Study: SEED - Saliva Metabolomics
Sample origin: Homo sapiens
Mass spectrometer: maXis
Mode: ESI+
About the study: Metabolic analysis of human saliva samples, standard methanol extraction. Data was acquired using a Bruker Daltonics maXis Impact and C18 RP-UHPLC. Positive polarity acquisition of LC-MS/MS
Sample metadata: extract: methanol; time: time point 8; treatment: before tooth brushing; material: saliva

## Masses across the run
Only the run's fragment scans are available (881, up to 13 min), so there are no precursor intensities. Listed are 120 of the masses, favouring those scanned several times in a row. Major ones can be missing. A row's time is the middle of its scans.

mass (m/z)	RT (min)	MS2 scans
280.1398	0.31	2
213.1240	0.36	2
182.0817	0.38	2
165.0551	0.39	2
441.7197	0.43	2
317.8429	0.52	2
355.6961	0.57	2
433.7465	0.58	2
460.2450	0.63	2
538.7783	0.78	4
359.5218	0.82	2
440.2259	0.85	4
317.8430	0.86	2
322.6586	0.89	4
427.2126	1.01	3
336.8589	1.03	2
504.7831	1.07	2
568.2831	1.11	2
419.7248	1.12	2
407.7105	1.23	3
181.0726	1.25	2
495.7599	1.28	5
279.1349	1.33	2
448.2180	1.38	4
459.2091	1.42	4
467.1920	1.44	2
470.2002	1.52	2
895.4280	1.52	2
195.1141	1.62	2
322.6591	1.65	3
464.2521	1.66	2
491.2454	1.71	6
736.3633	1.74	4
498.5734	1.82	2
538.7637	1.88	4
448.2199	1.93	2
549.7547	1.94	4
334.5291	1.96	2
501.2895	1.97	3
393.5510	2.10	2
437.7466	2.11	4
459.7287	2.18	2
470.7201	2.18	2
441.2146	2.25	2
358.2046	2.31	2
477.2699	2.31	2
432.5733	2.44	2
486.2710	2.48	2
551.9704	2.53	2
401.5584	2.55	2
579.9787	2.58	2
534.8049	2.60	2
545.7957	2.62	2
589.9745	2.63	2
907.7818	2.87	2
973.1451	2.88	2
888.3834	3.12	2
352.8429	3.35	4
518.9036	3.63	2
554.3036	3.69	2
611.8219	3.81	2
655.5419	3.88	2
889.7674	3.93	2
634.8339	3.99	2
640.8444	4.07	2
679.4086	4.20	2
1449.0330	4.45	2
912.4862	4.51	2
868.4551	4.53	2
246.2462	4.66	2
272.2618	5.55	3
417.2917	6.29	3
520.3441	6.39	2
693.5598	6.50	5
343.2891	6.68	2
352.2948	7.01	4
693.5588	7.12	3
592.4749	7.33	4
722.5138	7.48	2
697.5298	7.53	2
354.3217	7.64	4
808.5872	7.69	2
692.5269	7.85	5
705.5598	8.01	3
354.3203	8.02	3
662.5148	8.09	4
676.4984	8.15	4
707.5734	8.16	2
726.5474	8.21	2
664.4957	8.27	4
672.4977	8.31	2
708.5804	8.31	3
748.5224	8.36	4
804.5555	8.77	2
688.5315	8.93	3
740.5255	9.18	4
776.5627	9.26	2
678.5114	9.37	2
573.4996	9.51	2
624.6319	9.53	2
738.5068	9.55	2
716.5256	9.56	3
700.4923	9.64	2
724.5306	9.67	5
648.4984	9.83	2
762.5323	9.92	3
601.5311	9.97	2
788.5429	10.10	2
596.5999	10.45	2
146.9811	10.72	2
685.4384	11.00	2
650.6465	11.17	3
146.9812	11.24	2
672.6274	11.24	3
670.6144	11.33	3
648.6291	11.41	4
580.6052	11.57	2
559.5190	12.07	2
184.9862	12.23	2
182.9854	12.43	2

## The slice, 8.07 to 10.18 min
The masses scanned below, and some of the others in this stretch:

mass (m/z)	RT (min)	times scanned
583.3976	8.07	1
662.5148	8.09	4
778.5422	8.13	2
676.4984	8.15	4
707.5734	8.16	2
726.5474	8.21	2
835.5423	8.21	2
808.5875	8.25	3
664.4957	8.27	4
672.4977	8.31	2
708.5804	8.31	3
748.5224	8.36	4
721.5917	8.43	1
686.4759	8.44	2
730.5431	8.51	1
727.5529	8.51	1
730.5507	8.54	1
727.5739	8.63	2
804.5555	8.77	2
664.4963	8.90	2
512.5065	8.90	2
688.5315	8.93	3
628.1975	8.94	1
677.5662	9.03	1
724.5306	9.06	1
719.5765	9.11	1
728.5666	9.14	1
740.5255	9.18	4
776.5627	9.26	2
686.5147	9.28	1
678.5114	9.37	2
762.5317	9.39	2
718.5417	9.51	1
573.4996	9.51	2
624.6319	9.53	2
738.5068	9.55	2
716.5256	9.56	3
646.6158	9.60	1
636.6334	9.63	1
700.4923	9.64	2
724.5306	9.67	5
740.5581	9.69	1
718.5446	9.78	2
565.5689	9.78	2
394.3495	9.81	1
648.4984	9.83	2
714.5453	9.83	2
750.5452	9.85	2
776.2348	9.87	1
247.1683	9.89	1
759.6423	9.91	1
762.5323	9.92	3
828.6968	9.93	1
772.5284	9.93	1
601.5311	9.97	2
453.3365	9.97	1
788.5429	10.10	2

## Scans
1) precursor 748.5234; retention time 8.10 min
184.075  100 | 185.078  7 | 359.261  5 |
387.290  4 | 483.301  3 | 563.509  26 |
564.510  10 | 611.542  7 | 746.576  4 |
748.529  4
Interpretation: Ion formula probably C41H76NNaO7P+. Another ion of the same compound would help confirm this.
Assigned peaks: m/z 748.529 precursor | m/z 611.542 C39H72NaO3+ | m/z 359.261 C23H35O3+

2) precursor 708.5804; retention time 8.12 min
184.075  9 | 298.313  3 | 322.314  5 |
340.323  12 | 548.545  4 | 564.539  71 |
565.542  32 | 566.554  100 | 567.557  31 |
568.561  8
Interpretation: Composition C38H80N2O7P+; not identified further. The selected precursor is its M+1 isotope peak.

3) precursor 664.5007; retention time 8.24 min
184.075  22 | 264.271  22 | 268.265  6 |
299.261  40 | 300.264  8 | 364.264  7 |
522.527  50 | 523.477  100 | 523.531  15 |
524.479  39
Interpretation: Formula candidates: C35H70NO10+ 0.37.

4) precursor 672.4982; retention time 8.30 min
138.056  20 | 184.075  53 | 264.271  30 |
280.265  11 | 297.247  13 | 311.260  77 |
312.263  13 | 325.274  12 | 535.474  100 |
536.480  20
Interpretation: Ion formula probably C37H71NO7P+. Class: Glycerophospholipids.
Assigned peaks: m/z 535.474 C34H63O4+ | m/z 325.274 C20H37O3+ | m/z 311.260 C19H35O3+ | m/z 297.247 C21H31N+• | m/z 280.265 C18H34NO+ | m/z 264.271 C18H34N+ | m/z 184.075 C5H15NO4P+ | m/z 138.056 C7H8NO2+

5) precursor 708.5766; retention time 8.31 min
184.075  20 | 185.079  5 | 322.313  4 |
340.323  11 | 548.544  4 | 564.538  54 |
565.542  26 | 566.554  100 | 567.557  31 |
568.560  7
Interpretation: Ion formula probably C42H78NO7+.
Assigned peaks: m/z 566.554 C36H72NO3+ | m/z 564.538 C36H70NO3+ | m/z 548.544 C36H70NO2+ | m/z 340.323 C21H42NO2+ | m/z 322.313 C21H40NO+

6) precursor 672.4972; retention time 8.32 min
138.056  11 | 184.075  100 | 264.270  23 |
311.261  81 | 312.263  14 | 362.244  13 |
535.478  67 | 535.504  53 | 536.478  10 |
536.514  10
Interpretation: Ion formula probably C37H71NO7P+.
Assigned peaks: m/z 535.478 C34H63O4+ | m/z 362.244 C22H34O4+• | m/z 311.261 C19H35O3+ | m/z 264.270 C18H34N+ | m/z 184.075 C5H15NO4P+ | m/z 138.056 C7H8NO2+

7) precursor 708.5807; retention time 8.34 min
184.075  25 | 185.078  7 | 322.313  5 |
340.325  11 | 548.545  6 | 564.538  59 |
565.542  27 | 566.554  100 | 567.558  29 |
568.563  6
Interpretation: Ion formula probably C42H78NO7+.
Assigned peaks: m/z 566.554 C36H72NO3+ | m/z 564.538 C36H70NO3+ | m/z 548.545 C36H70NO2+ | m/z 340.325 C21H42NO2+ | m/z 322.313 C21H40NO+

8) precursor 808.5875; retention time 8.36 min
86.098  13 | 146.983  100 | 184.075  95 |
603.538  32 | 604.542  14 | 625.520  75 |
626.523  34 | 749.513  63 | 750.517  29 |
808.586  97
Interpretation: Ion formula probably C46H83NO8P+. Another ion of the same compound would help confirm this.
Assigned peaks: m/z 808.586 precursor | m/z 749.513 C43H74O8P+ | m/z 603.538 C39H71O4+ | m/z 184.075 C5H15NO4P+ | m/z 86.098 C5H12N+

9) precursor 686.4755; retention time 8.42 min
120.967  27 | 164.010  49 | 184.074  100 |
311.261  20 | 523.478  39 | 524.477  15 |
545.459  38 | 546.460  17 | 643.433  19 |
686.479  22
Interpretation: Composition C35H70NNaO8P+; not identified further. Class: Glycerophospholipids.
Assigned peaks: m/z 686.479 precursor | m/z 643.433 C33H65NaO8P+ | m/z 523.478 C33H63O4+ | m/z 311.261 C19H35O3+ | m/z 164.010 C2H8NNaO4P+

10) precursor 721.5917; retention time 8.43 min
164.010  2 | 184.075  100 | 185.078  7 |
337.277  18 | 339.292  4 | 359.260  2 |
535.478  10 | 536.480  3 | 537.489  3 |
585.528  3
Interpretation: C39H82N2O7P+; most likely C39H81N2O7P as [M+H]+. No structure assigned.
Assigned peaks: m/z 184.075 C5H15NO4P+

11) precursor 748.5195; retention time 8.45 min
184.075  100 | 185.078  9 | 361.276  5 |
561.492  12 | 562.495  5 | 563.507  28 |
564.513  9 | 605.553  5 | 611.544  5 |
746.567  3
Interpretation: C39H75NO10P+; most likely C39H74NO10P as [M+H]+. No structure assigned. A better scan would help confirm this.
Assigned peaks: m/z 563.507 C36H67O4+ | m/z 561.492 C36H65O4+ | m/z 361.276 C23H37O3+ | m/z 184.075 C5H15NO4P+

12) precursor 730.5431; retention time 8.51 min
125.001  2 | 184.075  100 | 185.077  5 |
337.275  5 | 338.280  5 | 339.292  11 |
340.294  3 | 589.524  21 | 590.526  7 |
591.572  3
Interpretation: Composition C40H77NO8P+; not identified further.
Assigned peaks: m/z 589.524 C38H69O4+ | m/z 339.292 C21H39O3+ | m/z 337.275 C21H37O3+ | m/z 184.075 C5H15NO4P+

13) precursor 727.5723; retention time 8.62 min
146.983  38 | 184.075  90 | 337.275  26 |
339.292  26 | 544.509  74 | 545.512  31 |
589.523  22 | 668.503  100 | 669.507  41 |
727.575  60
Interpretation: C39H81N2NaO6P+; most likely C39H81N2O6P as [M+Na]+. No structure assigned.
Assigned peaks: m/z 727.575 precursor | m/z 668.503 C36H72NNaO6P+ | m/z 146.983 C2H5NaO4P+

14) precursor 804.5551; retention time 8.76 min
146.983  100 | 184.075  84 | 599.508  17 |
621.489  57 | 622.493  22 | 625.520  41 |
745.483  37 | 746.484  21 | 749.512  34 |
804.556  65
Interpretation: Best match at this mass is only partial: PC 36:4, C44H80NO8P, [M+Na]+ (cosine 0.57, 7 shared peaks). Neutral losses: C3H9N to 745.483.

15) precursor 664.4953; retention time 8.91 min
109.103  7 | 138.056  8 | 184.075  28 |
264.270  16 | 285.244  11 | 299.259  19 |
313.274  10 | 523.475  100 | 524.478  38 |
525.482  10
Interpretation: Composition C35H71NO8P+; not identified further.
Assigned peaks: m/z 523.475 C33H63O4+ | m/z 313.274 C19H37O3+ | m/z 299.259 C18H35O3+ | m/z 285.244 C17H33O3+ | m/z 264.270 C18H34N+ | m/z 184.075 C5H15NO4P+ | m/z 138.056 C7H8NO2+ | m/z 109.103 C8H13+

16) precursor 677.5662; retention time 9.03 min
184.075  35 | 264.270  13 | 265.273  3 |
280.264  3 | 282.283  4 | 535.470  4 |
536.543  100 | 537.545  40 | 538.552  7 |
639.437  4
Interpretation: Composition C37H78N2O6P+; not identified further.
Assigned peaks: m/z 536.543 C35H70NO2+ | m/z 264.270 C18H34N+

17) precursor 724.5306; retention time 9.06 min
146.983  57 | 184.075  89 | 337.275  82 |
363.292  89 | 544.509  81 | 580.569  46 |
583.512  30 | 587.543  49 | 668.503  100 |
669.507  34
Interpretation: Ion formula probably C41H75NO7P+.
Assigned peaks: m/z 668.503 C38H71NO6P+ | m/z 587.543 C39H71O3+ | m/z 583.512 C39H67O3+ | m/z 544.509 C36H66NO2+ | m/z 363.292 C23H39O3+ | m/z 337.275 C21H37O3+ | m/z 184.075 C5H15NO4P+

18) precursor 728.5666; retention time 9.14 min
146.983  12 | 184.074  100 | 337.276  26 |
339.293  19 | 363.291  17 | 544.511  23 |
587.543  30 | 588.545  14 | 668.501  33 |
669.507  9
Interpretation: Ion formula probably C41H79NO7P+. A better scan would help confirm this.
Assigned peaks: m/z 668.501 C38H71NO6P+ | m/z 587.543 C39H71O3+ | m/z 544.511 C36H66NO2+ | m/z 363.291 C23H39O3+ | m/z 339.293 C21H39O3+ | m/z 337.276 C21H37O3+ | m/z 184.074 C5H15NO4P+

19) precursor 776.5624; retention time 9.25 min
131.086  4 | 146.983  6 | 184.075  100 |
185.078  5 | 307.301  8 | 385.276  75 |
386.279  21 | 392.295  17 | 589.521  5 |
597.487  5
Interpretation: Composition C45H79NO7P+; not identified further.
Assigned peaks: m/z 589.521 C38H69O4+ | m/z 307.301 C21H39O+ | m/z 184.075 C5H15NO4P+ | m/z 131.086 C10H11+

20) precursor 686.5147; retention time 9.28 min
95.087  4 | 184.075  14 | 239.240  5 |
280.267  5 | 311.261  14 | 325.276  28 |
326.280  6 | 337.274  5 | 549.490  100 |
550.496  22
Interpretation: Tentatively the lipid PE 33:1 (C38H74NO8P, [M+H-H2O]+).
Assigned peaks: m/z 549.490 C35H65O4+ | m/z 337.274 C21H37O3+ | m/z 325.276 C20H37O3+ | m/z 311.261 C19H35O3+ | m/z 280.267 C18H34NO+

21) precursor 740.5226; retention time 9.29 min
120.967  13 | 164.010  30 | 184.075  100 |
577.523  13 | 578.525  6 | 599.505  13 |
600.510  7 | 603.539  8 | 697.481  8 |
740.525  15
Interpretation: Ion formula probably C39H76NNaO8P+.
Assigned peaks: m/z 740.525 precursor | m/z 697.481 C37H71NaO8P+ | m/z 599.505 C37H68NaO4+ | m/z 164.010 C2H8NNaO4P+

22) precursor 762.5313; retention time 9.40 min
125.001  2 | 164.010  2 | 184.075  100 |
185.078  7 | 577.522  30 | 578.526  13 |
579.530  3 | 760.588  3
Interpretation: C40H77NO10P+; most likely C40H76NO10P as [M+H]+. No structure assigned.
Assigned peaks: m/z 577.522 C37H69O4+ | m/z 184.075 C5H15NO4P+

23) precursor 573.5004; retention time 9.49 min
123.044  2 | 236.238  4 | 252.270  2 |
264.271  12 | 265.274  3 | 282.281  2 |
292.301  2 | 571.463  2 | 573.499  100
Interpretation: Formula candidates: C36H65N2O3+ 0.65. If right, neutral C36H64N2O3, [M+H]+. Under C36H65N2O3+: fragment formulas: 292.301 C20H38N+, 282.281 C18H36NO+, 264.271 C18H34N+, 252.270 C17H34N+, 236.238 C16H30N+, 123.044 C7H7O2+.

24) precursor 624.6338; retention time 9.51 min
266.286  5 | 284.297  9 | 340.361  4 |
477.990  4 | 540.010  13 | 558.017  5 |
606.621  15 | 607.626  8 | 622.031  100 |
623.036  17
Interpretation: Ion formula probably C40H82NO3+. Some main peaks are unassigned, so the spectrum may be mixed.

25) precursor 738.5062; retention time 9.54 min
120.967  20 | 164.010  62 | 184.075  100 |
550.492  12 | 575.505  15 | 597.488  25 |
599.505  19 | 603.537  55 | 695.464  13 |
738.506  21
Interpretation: Ion formula probably C39H74NNaO8P+.
Assigned peaks: m/z 738.506 precursor | m/z 695.464 C37H69NaO8P+ | m/z 603.537 C37H72NaO4+ | m/z 599.505 C37H68NaO4+ | m/z 597.488 C37H66NaO4+ | m/z 164.010 C2H8NNaO4P+

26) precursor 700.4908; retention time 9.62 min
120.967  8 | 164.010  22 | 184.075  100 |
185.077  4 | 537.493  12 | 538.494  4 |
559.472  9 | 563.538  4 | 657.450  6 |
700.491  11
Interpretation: Ion formula probably C36H72NNaO8P+. Class: Glycerophospholipids.
Assigned peaks: m/z 700.491 precursor | m/z 657.450 C34H67NaO8P+ | m/z 559.472 C34H64NaO4+ | m/z 537.493 C34H65O4+ | m/z 164.010 C2H8NNaO4P+

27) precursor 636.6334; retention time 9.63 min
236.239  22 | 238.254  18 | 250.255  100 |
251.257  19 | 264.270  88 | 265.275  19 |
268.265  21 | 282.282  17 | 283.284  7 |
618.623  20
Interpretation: [M+H]+ of Cer 41:1;O2, C41H81NO3 (rule-based lipid annotation). Only the total of carbons and double bonds is known.
Assigned peaks: m/z 618.623 C41H80NO2+ | m/z 282.282 C18H36NO+ | m/z 268.265 C17H34NO+ | m/z 264.270 C18H34N+ | m/z 250.255 C17H32N+ | m/z 238.254 C16H32N+ | m/z 236.239 C16H30N+

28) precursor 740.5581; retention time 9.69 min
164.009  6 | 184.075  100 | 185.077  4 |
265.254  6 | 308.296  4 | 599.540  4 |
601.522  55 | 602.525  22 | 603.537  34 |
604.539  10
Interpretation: Level 3: PC O-34:4 | C42H78NO7P | [M+H]+. Sum composition; the individual chains are not resolved.
Assigned peaks: m/z 603.537 C39H71O4+ | m/z 601.522 C39H69O4+ | m/z 308.296 C20H38NO+ | m/z 265.254 C18H33O+ | m/z 184.075 C5H15NO4P+

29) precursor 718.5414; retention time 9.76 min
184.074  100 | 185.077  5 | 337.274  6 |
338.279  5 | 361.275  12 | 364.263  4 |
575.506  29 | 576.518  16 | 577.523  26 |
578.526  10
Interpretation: Composition C39H77NO8P+; not identified further.
Assigned peaks: m/z 577.523 C37H69O4+ | m/z 576.518 C33H71NO4P+ | m/z 575.506 C37H67O4+ | m/z 361.275 C23H37O3+ | m/z 337.274 C21H37O3+ | m/z 184.074 C5H15NO4P+

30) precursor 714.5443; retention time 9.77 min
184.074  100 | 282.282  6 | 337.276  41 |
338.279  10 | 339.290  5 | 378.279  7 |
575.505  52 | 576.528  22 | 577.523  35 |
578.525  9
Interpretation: Lipid: PC O-32:3 (C40H76NO7P, [M+H]+). Only the total of carbons and double bonds is known.
Assigned peaks: m/z 577.523 C37H69O4+ | m/z 575.505 C37H67O4+ | m/z 339.290 C21H39O3+ | m/z 337.276 C21H37O3+ | m/z 282.282 C18H36NO+ | m/z 184.074 C5H15NO4P+

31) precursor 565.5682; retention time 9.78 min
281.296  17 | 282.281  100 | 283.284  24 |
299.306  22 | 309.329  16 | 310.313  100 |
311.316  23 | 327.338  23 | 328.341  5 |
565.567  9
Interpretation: [M+H]+ of C36H72N2O2; probably N-[2-(hexadecanoylamino)ethyl]octadecanamide, CCCCCCCCCCCCCCCCCC(=O)NCCNC(=O)CCCCCCCCCCCCCCC or a near isomer.
Assigned peaks: m/z 565.567 precursor | m/z 327.338 C20H43N2O+ | m/z 310.313 C20H40NO+ | m/z 309.329 C20H41N2+ | m/z 299.306 C18H39N2O+ | m/z 282.281 C18H36NO+ | m/z 281.296 C18H37N2+

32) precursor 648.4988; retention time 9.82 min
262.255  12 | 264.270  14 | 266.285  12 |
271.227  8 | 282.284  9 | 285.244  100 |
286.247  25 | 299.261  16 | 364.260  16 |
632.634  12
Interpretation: C35H71NO7P+; most likely C35H70NO7P as [M+H]+. No structure assigned. Class: Glycerophospholipids.
Assigned peaks: m/z 299.261 C18H35O3+ | m/z 285.244 C17H33O3+ | m/z 271.227 C16H31O3+ | m/z 266.285 C18H36N+ | m/z 264.270 C18H34N+ | m/z 262.255 C18H32N+

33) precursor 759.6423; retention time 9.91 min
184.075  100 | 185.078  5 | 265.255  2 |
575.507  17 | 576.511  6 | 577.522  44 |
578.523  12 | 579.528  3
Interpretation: [M+H]+ of SM 38:1;O2, C43H87N2O6P (rule-based lipid annotation).
Assigned peaks: m/z 184.075 C5H15NO4P+

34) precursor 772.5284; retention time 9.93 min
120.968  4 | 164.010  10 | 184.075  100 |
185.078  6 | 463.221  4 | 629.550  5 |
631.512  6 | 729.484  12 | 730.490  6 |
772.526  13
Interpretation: Ion formula probably C43H76NNaO7P+. A better scan would help confirm this.
Assigned peaks: m/z 772.526 precursor | m/z 729.484 C41H71NaO7P+ | m/z 164.010 C2H8NNaO4P+

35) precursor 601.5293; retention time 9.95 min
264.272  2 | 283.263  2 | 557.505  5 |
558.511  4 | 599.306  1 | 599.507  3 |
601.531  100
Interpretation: Likely inorganic or metal-containing ion. A better scan would help confirm this.

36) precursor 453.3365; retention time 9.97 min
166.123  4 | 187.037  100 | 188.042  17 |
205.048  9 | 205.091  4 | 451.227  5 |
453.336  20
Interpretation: Ion formula probably C28H46NaO3+.
Assigned peaks: m/z 453.336 precursor | m/z 187.037 C9H8NaO3+
Possible structures for C28H46O3 [M+Na]+ (probability): Cc1c(O)cc2c(c1C=O)OC(C)(CCCC(C)CCCC(C)CCCC(C)C)CC2 (11%) | Cc1cc(O)c(C=O)c2c1OC(C)(CCCC(C)CCCC(C)CCCC(C)C)CC2 (10%) | CC(=O)c1c(O)ccc2c1OC(C)(CCCC(C)CCCC(C)CCCC(C)C)CC2 (6%) | CC(=O)c1cc2c(cc1O)OC(C)(CCCC(C)CCCC(C)CCCC(C)C)CC2 (4%) | none of these (69%)

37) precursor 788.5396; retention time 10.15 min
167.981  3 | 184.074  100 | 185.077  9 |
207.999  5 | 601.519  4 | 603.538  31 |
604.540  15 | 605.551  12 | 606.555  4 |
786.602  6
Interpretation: C42H79NO10P+; most likely C42H78NO10P as [M+H]+. No structure assigned.
Assigned peaks: m/z 605.551 C39H73O4+ | m/z 603.538 C39H71O4+ | m/z 184.074 C5H15NO4P+

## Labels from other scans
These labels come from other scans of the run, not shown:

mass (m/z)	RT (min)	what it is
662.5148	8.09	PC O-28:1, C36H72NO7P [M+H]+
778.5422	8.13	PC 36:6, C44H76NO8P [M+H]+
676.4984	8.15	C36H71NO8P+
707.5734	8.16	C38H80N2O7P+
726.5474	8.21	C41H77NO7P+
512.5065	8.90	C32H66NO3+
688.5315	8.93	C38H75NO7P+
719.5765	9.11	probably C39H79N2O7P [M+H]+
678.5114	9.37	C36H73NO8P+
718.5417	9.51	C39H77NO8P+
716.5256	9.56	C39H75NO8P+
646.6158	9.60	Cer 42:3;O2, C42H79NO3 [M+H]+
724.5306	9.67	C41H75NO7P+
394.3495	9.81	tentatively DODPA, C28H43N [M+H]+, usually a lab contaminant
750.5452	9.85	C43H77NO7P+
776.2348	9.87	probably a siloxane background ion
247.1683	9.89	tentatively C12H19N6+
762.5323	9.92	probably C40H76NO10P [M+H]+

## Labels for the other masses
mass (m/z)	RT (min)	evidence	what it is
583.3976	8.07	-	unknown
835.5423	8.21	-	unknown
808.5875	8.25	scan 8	tentatively C46H83NO8P+
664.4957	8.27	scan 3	unknown
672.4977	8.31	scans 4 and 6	tentatively C37H71NO7P+
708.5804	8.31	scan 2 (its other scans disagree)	perhaps an isotope peak of C38H80N2O7P+
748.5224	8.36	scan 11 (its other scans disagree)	probably C39H74NO10P [M+H]+
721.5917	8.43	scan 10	probably C39H81N2O7P [M+H]+
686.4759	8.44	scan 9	C35H70NNaO8P+
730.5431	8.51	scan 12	C40H77NO8P+
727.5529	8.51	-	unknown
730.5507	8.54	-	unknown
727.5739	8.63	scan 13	probably C39H81N2O6P [M+Na]+
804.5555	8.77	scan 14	unknown
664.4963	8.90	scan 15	C35H71NO8P+
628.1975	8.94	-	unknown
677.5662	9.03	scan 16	C37H78N2O6P+
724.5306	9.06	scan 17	tentatively C41H75NO7P+
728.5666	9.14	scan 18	tentatively C41H79NO7P+
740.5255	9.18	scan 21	tentatively C39H76NNaO8P+
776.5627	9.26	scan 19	C45H79NO7P+
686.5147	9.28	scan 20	tentatively PE 33:1, C38H74NO8P [M+H-H2O]+
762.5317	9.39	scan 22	probably C40H76NO10P [M+H]+
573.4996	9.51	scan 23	unknown
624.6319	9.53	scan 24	tentatively C40H82NO3+ (the spectrum may be mixed)
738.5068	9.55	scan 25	tentatively C39H74NNaO8P+
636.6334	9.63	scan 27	Cer 41:1;O2, C41H81NO3 [M+H]+
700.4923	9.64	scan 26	tentatively C36H72NNaO8P+
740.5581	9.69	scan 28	PC O-34:4, C42H78NO7P [M+H]+
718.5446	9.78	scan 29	C39H77NO8P+
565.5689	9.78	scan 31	likely N-[2-(hexadecanoylamino)ethyl]octadecanamide or an isomer, C36H72N2O2 [M+H]+, usually a lab contaminant
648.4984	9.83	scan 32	probably C35H70NO7P [M+H]+
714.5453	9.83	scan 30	PC O-32:3, C40H76NO7P [M+H]+
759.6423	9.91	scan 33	SM 38:1;O2, C43H87N2O6P [M+H]+
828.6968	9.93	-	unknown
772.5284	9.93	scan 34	tentatively C43H76NNaO7P+
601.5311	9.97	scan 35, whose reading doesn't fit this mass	unknown
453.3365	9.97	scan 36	tentatively C28H46NaO3+
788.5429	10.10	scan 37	probably C42H78NO10P [M+H]+